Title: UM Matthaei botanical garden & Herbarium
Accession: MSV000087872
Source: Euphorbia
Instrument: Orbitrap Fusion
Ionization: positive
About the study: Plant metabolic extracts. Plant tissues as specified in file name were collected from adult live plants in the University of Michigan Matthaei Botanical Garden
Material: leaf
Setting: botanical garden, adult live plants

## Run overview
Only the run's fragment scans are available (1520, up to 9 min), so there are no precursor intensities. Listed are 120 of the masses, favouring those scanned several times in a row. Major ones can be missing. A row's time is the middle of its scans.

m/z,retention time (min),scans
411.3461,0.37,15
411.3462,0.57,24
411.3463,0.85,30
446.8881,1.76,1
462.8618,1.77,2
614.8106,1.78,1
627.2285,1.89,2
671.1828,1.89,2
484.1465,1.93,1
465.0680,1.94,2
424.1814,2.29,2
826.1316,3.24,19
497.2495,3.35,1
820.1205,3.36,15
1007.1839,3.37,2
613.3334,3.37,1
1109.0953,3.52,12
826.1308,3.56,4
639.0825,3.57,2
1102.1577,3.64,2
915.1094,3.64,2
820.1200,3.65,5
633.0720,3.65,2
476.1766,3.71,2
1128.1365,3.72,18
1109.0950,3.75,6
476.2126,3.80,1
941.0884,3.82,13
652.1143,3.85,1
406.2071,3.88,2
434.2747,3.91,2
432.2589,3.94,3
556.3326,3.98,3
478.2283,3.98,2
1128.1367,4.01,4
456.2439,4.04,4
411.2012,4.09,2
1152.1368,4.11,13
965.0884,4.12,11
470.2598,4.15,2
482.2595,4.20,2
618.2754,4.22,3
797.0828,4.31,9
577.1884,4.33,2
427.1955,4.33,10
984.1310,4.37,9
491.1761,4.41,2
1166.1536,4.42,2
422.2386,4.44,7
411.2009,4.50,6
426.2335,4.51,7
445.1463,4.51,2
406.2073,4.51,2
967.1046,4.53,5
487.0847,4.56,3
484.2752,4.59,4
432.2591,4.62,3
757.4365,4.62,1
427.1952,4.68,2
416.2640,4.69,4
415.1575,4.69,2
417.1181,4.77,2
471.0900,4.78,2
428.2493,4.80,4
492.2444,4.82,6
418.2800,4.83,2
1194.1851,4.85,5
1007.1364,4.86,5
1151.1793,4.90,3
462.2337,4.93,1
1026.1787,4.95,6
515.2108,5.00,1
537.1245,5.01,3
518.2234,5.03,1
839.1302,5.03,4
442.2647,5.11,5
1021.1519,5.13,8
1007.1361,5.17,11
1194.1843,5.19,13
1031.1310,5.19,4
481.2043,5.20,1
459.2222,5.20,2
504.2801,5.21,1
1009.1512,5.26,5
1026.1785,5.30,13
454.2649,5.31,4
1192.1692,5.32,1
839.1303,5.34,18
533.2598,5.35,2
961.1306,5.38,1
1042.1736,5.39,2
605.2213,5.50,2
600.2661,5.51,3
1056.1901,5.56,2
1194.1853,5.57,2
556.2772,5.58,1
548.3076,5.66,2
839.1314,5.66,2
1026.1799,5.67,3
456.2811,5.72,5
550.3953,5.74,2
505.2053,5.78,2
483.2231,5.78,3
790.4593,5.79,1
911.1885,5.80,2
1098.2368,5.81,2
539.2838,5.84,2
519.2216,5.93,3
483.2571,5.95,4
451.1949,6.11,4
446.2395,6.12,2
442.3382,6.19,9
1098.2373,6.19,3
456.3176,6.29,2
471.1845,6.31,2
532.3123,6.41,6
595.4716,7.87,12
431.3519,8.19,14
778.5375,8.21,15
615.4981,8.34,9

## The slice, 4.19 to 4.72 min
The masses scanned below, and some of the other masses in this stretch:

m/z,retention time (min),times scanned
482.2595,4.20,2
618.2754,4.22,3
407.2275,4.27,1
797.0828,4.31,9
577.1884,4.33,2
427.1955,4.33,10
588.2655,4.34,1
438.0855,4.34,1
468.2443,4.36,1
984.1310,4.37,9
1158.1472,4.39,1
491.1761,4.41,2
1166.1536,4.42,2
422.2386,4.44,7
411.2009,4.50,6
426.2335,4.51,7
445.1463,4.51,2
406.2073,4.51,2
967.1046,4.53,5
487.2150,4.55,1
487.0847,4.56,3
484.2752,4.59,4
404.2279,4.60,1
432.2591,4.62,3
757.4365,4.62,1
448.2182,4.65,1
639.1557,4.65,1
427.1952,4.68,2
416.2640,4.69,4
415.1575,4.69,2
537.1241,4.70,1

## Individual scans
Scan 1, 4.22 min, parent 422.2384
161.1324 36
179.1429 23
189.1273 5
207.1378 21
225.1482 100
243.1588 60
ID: Ion C19H36NO9+, likely [M+NH4]+ of C19H32O9; structure open. Estimated probability 0.96.
Assigned peaks: m/z 161.1324 C12H17+; m/z 179.1429 C12H19O+; m/z 189.1273 C13H17O+; m/z 207.1378 C13H19O2+; m/z 225.1482 C13H21O3+ (loss of C6H15NO6); m/z 243.1588 C13H23O4+ (loss of C6H13NO5)

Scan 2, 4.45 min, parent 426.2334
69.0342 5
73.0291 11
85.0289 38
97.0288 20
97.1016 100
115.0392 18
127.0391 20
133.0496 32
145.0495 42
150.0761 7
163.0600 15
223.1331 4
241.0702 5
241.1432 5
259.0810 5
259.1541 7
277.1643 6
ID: Ion C18H36NO10+, likely [M+NH4]+ of C18H32O10; structure open. Estimated probability 0.84.
Assigned peaks: m/z 69.0342 C4H5O+; m/z 73.0291 C3H5O2+; m/z 85.0289 C4H5O2+; m/z 97.0288 C5H5O2+; m/z 97.1016 C7H13+; m/z 115.0392 C5H7O3+; m/z 127.0391 C6H7O3+; m/z 133.0496 C5H9O4+; m/z 145.0495 C6H9O4+; m/z 150.0761 C5H12NO4+; m/z 163.0600 C6H11O5+; m/z 223.1331 C13H19O3+; m/z 259.1541 C13H23O5+ (loss of C5H13NO5); m/z 277.1643 C13H25O6+ (loss of C5H11NO4)

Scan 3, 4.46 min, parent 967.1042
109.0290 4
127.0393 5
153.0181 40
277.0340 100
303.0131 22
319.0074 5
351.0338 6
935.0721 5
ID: Ion C42H31O27+, likely [M+H]+ of C42H30O27; structure open. Estimated probability 0.76. Class: Tannins.
Assigned peaks: m/z 109.0290 C6H5O2+; m/z 127.0393 C6H7O3+; m/z 153.0181 C7H5O4+; m/z 277.0340 C13H9O7+; m/z 351.0338 C15H11O10+

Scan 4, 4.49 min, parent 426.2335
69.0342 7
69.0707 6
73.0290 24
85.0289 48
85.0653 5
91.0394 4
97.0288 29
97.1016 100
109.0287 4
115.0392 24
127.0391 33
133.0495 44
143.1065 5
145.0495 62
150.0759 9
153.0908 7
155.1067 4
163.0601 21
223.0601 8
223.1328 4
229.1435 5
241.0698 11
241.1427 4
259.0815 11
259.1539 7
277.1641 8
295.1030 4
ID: Ion C18H36NO10+, likely [M+NH4]+ of C18H32O10; structure open. Estimated probability 0.84.
Assigned peaks: m/z 69.0342 C4H5O+; m/z 69.0707 C5H9+; m/z 73.0290 C3H5O2+; m/z 85.0289 C4H5O2+; m/z 85.0653 C5H9O+; m/z 91.0394 C3H7O3+; m/z 97.0288 C5H5O2+; m/z 97.1016 C7H13+; m/z 109.0287 C6H5O2+; m/z 115.0392 C5H7O3+; m/z 127.0391 C6H7O3+; m/z 133.0495 C5H9O4+; m/z 143.1065 C8H15O2+; m/z 145.0495 C6H9O4+; m/z 150.0759 C5H12NO4+; m/z 153.0908 C9H13O2+; m/z 155.1067 C9H15O2+; m/z 163.0601 C6H11O5+; m/z 223.0601 C11H11O5+; m/z 223.1328 C13H19O3+; m/z 229.1435 C12H21O4+ (loss of C6H15NO6); m/z 259.1539 C13H23O5+ (loss of C5H13NO5); m/z 277.1641 C13H25O6+ (loss of C5H11NO4); m/z 295.1030 C11H19O9+ (loss of C7H17NO)

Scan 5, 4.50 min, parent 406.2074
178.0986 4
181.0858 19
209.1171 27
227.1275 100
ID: Tentatively COc1cc(CCCOC2OC(CO)C(O)C(O)C2O)cc(OC)c1OC or a related isomer (C18H28O9, [M+NH4]+). Estimated probability 0.51. Class: Fatty Acyls.
Assigned peaks: m/z 181.0858 C10H13O3+; m/z 209.1171 C12H17O3+ (loss of C6H15NO6); m/z 227.1275 C12H19O4+ (loss of C6H13NO5)

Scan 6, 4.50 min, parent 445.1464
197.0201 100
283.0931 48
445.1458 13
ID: Ion C21H26NaO9+, likely [M+Na]+ of C21H26O9; structure open. This scan alone may not settle the call. Estimated probability 0.85.
Assigned peaks: m/z 197.0201 C10H6NaO3+; m/z 283.0931 C15H16NaO4+ (loss of C6H10O5); m/z 445.1458 C21H26NaO9+ precursor
Structure candidates for C21H26O9 [M+Na]+, most likely first: 0.09 COc1cc(C(=O)C(CO)Oc2c(OC)cc(CC(O)CO)cc2OC)ccc1O (in silico); 0.04 COc1cc(C(=O)C(CO)Oc2c(OC)cc(C(O)CCO)cc2OC)ccc1O (in silico); 0.87 other

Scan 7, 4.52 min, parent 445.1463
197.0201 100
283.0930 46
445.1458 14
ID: Ion C21H26NaO9+, likely [M+Na]+ of C21H26O9; structure open. This scan alone may not settle the call. Estimated probability 0.85.
Assigned peaks: m/z 197.0201 C10H6NaO3+; m/z 283.0930 C15H16NaO4+ (loss of C6H10O5); m/z 445.1458 C21H26NaO9+ precursor
Structure candidates for C21H26O9 [M+Na]+, most likely first: 0.09 COc1cc(C(=O)C(CO)Oc2c(OC)cc(CC(O)CO)cc2OC)ccc1O (in silico); 0.04 COc1cc(C(=O)C(CO)Oc2c(OC)cc(C(O)CCO)cc2OC)ccc1O (in silico); 0.87 other

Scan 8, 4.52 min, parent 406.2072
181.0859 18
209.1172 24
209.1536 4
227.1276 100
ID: Tentatively COc1cc(CCCOC2OC(CO)C(O)C(O)C2O)cc(OC)c1OC or a related isomer (C18H28O9, [M+NH4]+). Estimated probability 0.51.
Assigned peaks: m/z 181.0859 C10H13O3+; m/z 209.1172 C12H17O3+ (loss of C6H15NO6); m/z 209.1536 C13H21O2+ (loss of C5H11NO7); m/z 227.1276 C12H19O4+ (loss of C6H13NO5)

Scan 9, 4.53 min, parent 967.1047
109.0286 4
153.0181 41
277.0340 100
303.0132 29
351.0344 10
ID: Ion formula C42H31O27+; adduct and structure open. Estimated probability 0.95.
Assigned peaks: m/z 109.0286 C6H5O2+; m/z 153.0181 C7H5O4+; m/z 277.0340 C13H9O7+; m/z 351.0344 C15H11O10+

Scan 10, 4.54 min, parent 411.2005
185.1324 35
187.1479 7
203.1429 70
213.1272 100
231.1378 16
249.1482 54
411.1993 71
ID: Ion formula C21H31O8+; adduct and structure open. Estimated probability 1.00.
Assigned peaks: m/z 185.1324 C14H17+; m/z 187.1479 C14H19+; m/z 203.1429 C14H19O+; m/z 213.1272 C15H17O+ (loss of C6H14O7); m/z 231.1378 C15H19O2+ (loss of C6H12O6); m/z 249.1482 C15H21O3+ (loss of C6H10O5); m/z 411.1993 C21H31O8+ precursor

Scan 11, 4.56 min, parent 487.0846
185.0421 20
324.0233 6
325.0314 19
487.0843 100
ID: Tentatively Hyperoside, O=c1c(OC2OC(CO)C(O)C(O)C2O)c(-c2ccc(O)c(O)c2)oc2cc(O)cc(O)c12 or a related isomer (C21H20O12, [M+Na]+). Estimated probability 0.65. Class: Flavonoids.
Assigned peaks: m/z 185.0421 C6H10NaO5+; m/z 324.0233 C15H9NaO7+•; m/z 325.0314 C15H10NaO7+ (loss of C6H10O5); m/z 487.0843 C21H20NaO12+ precursor

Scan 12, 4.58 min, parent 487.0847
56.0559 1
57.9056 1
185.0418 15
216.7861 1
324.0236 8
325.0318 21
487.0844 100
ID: Tentatively Hyperoside, O=c1c(OC2OC(CO)C(O)C(O)C2O)c(-c2ccc(O)c(O)c2)oc2cc(O)cc(O)c12 or a related isomer (C21H20O12, [M+Na]+). Estimated probability 0.65. Class: Flavonoids.
Assigned peaks: m/z 185.0418 C6H10NaO5+; m/z 324.0236 C15H9NaO7+•; m/z 325.0318 C15H10NaO7+ (loss of C6H10O5); m/z 487.0844 C21H20NaO12+ precursor

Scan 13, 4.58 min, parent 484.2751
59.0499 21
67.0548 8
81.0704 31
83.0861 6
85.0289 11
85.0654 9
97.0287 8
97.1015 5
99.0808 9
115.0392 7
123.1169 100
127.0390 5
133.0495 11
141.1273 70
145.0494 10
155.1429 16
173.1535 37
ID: Ion C21H42NO11+, likely [M+NH4]+ of C21H38O11; structure open. Estimated probability 0.99.
Assigned peaks: m/z 59.0499 C3H7O+; m/z 67.0548 C5H7+; m/z 81.0704 C6H9+; m/z 83.0861 C6H11+; m/z 85.0289 C4H5O2+; m/z 85.0654 C5H9O+; m/z 97.0287 C5H5O2+; m/z 97.1015 C7H13+; m/z 99.0808 C6H11O+; m/z 115.0392 C5H7O3+; m/z 123.1169 C9H15+; m/z 127.0390 C6H7O3+; m/z 133.0495 C5H9O4+; m/z 141.1273 C9H17O+; m/z 145.0494 C6H9O4+; m/z 155.1429 C10H19O+; m/z 173.1535 C10H21O2+

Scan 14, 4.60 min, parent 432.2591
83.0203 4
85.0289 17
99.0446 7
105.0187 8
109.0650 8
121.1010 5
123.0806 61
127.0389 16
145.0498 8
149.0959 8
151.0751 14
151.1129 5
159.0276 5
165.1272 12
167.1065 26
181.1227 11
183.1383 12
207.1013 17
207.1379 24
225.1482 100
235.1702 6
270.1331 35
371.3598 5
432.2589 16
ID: Ion formula C21H38NO8+; adduct and structure open. This scan alone may not settle the call. Estimated probability 0.97.
Assigned peaks: m/z 85.0289 C4H5O2+; m/z 99.0446 C5H7O2+; m/z 105.0187 C3H5O4+; m/z 109.0650 C7H9O+; m/z 121.1010 C9H13+; m/z 123.0806 C8H11O+; m/z 127.0389 C6H7O3+; m/z 145.0498 C6H9O4+; m/z 149.0959 C10H13O+; m/z 151.0751 C9H11O2+; m/z 165.1272 C11H17O+; m/z 167.1065 C10H15O2+; m/z 181.1227 C11H17O2+; m/z 183.1383 C11H19O2+; m/z 207.1013 C12H15O3+; m/z 207.1379 C13H19O2+; m/z 225.1482 C13H21O3+; m/z 235.1702 C15H23O2+ (loss of C6H15NO6); m/z 270.1331 C13H20NO5+ (loss of C8H18O3); m/z 432.2589 C21H38NO8+ precursor

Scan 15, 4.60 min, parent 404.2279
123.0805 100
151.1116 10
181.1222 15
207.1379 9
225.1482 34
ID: Ion C19H34NO8+, likely [M+NH4]+ of C19H30O8; structure open. Estimated probability 0.99.
Assigned peaks: m/z 123.0805 C8H11O+; m/z 151.1116 C10H15O+; m/z 181.1222 C11H17O2+; m/z 207.1379 C13H19O2+ (loss of C6H15NO6); m/z 225.1482 C13H21O3+ (loss of C6H13NO5)
Structure candidates for C19H30O8 [M+NH4]+, most likely first: 0.07 CC1=CC(=O)CC(C)(C)C1C1OC1C(C)OC1OC(CO)C(O)C(O)C1O (in silico); 0.06 CC(=O)CCC1=C(C)C(=O)C(OC2OC(CO)C(O)C(O)C2O)CC1(C)C; 0.87 other

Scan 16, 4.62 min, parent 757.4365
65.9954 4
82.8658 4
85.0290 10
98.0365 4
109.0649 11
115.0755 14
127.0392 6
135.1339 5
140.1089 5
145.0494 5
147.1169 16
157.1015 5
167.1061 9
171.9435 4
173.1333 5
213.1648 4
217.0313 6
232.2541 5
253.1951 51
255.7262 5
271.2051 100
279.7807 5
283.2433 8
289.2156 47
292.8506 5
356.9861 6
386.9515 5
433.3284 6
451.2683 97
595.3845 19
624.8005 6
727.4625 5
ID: Ion C39H65O14+, likely [M+H]+ of C39H64O14; structure open. Estimated probability 0.92.
Assigned peaks: m/z 85.0290 C4H5O2+; m/z 109.0649 C7H9O+; m/z 115.0755 C6H11O2+; m/z 127.0392 C6H7O3+; m/z 145.0494 C6H9O4+; m/z 147.1169 C11H15+; m/z 157.1015 C12H13+; m/z 167.1061 C10H15O2+; m/z 173.1333 C13H17+; m/z 213.1648 C16H21+; m/z 253.1951 C19H25+; m/z 271.2051 C19H27O+; m/z 283.2433 C21H31+; m/z 289.2156 C19H29O2+; m/z 451.2683 C25H39O7+; m/z 595.3845 C33H55O9+ (loss of C6H10O5)

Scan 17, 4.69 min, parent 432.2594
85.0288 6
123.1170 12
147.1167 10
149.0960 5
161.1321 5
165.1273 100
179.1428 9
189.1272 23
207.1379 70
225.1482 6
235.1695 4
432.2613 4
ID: Ion C21H38NO8+, likely [M+NH4]+ of C21H34O8; structure open. Estimated probability 0.73.
Assigned peaks: m/z 85.0288 C4H5O2+; m/z 123.1170 C9H15+; m/z 147.1167 C11H15+; m/z 149.0960 C10H13O+; m/z 161.1321 C12H17+; m/z 165.1273 C11H17O+; m/z 179.1428 C12H19O+; m/z 189.1272 C13H17O+; m/z 207.1379 C13H19O2+; m/z 225.1482 C13H21O3+; m/z 235.1695 C15H23O2+ (loss of C6H15NO6); m/z 432.2613 C21H38NO8+ precursor

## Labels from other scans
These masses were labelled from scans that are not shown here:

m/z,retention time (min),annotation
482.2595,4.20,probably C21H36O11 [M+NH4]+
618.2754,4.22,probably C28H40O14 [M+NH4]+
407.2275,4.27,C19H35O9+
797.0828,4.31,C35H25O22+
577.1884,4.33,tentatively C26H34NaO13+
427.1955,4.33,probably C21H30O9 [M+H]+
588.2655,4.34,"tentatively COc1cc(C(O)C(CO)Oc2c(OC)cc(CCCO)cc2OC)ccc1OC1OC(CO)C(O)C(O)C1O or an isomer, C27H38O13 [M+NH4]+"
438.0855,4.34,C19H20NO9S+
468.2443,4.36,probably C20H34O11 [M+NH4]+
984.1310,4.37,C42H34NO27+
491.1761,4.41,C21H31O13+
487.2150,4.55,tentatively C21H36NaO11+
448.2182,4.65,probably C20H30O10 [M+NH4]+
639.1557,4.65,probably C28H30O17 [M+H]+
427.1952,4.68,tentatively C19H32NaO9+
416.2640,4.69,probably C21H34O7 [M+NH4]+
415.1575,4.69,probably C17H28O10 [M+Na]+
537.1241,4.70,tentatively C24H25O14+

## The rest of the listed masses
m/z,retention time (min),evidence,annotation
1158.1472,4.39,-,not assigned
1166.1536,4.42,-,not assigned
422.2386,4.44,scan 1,probably C19H32O9 [M+NH4]+
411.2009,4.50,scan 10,C21H31O8+
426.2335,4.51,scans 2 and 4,probably C18H32O10 [M+NH4]+
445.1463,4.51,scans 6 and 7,probably C21H26O9 [M+Na]+
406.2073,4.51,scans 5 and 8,"tentatively COc1cc(CCCOC2OC(CO)C(O)C(O)C2O)cc(OC)c1OC or an isomer, C18H28O9 [M+NH4]+"
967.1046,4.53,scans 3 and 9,probably C42H30O27 [M+H]+
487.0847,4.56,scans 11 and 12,"tentatively Hyperoside or an isomer, C21H20O12 [M+Na]+"
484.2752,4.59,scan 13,probably C21H38O11 [M+NH4]+
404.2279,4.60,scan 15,probably C19H30O8 [M+NH4]+
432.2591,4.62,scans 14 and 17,probably C21H34O8 [M+NH4]+
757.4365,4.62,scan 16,probably C39H64O14 [M+H]+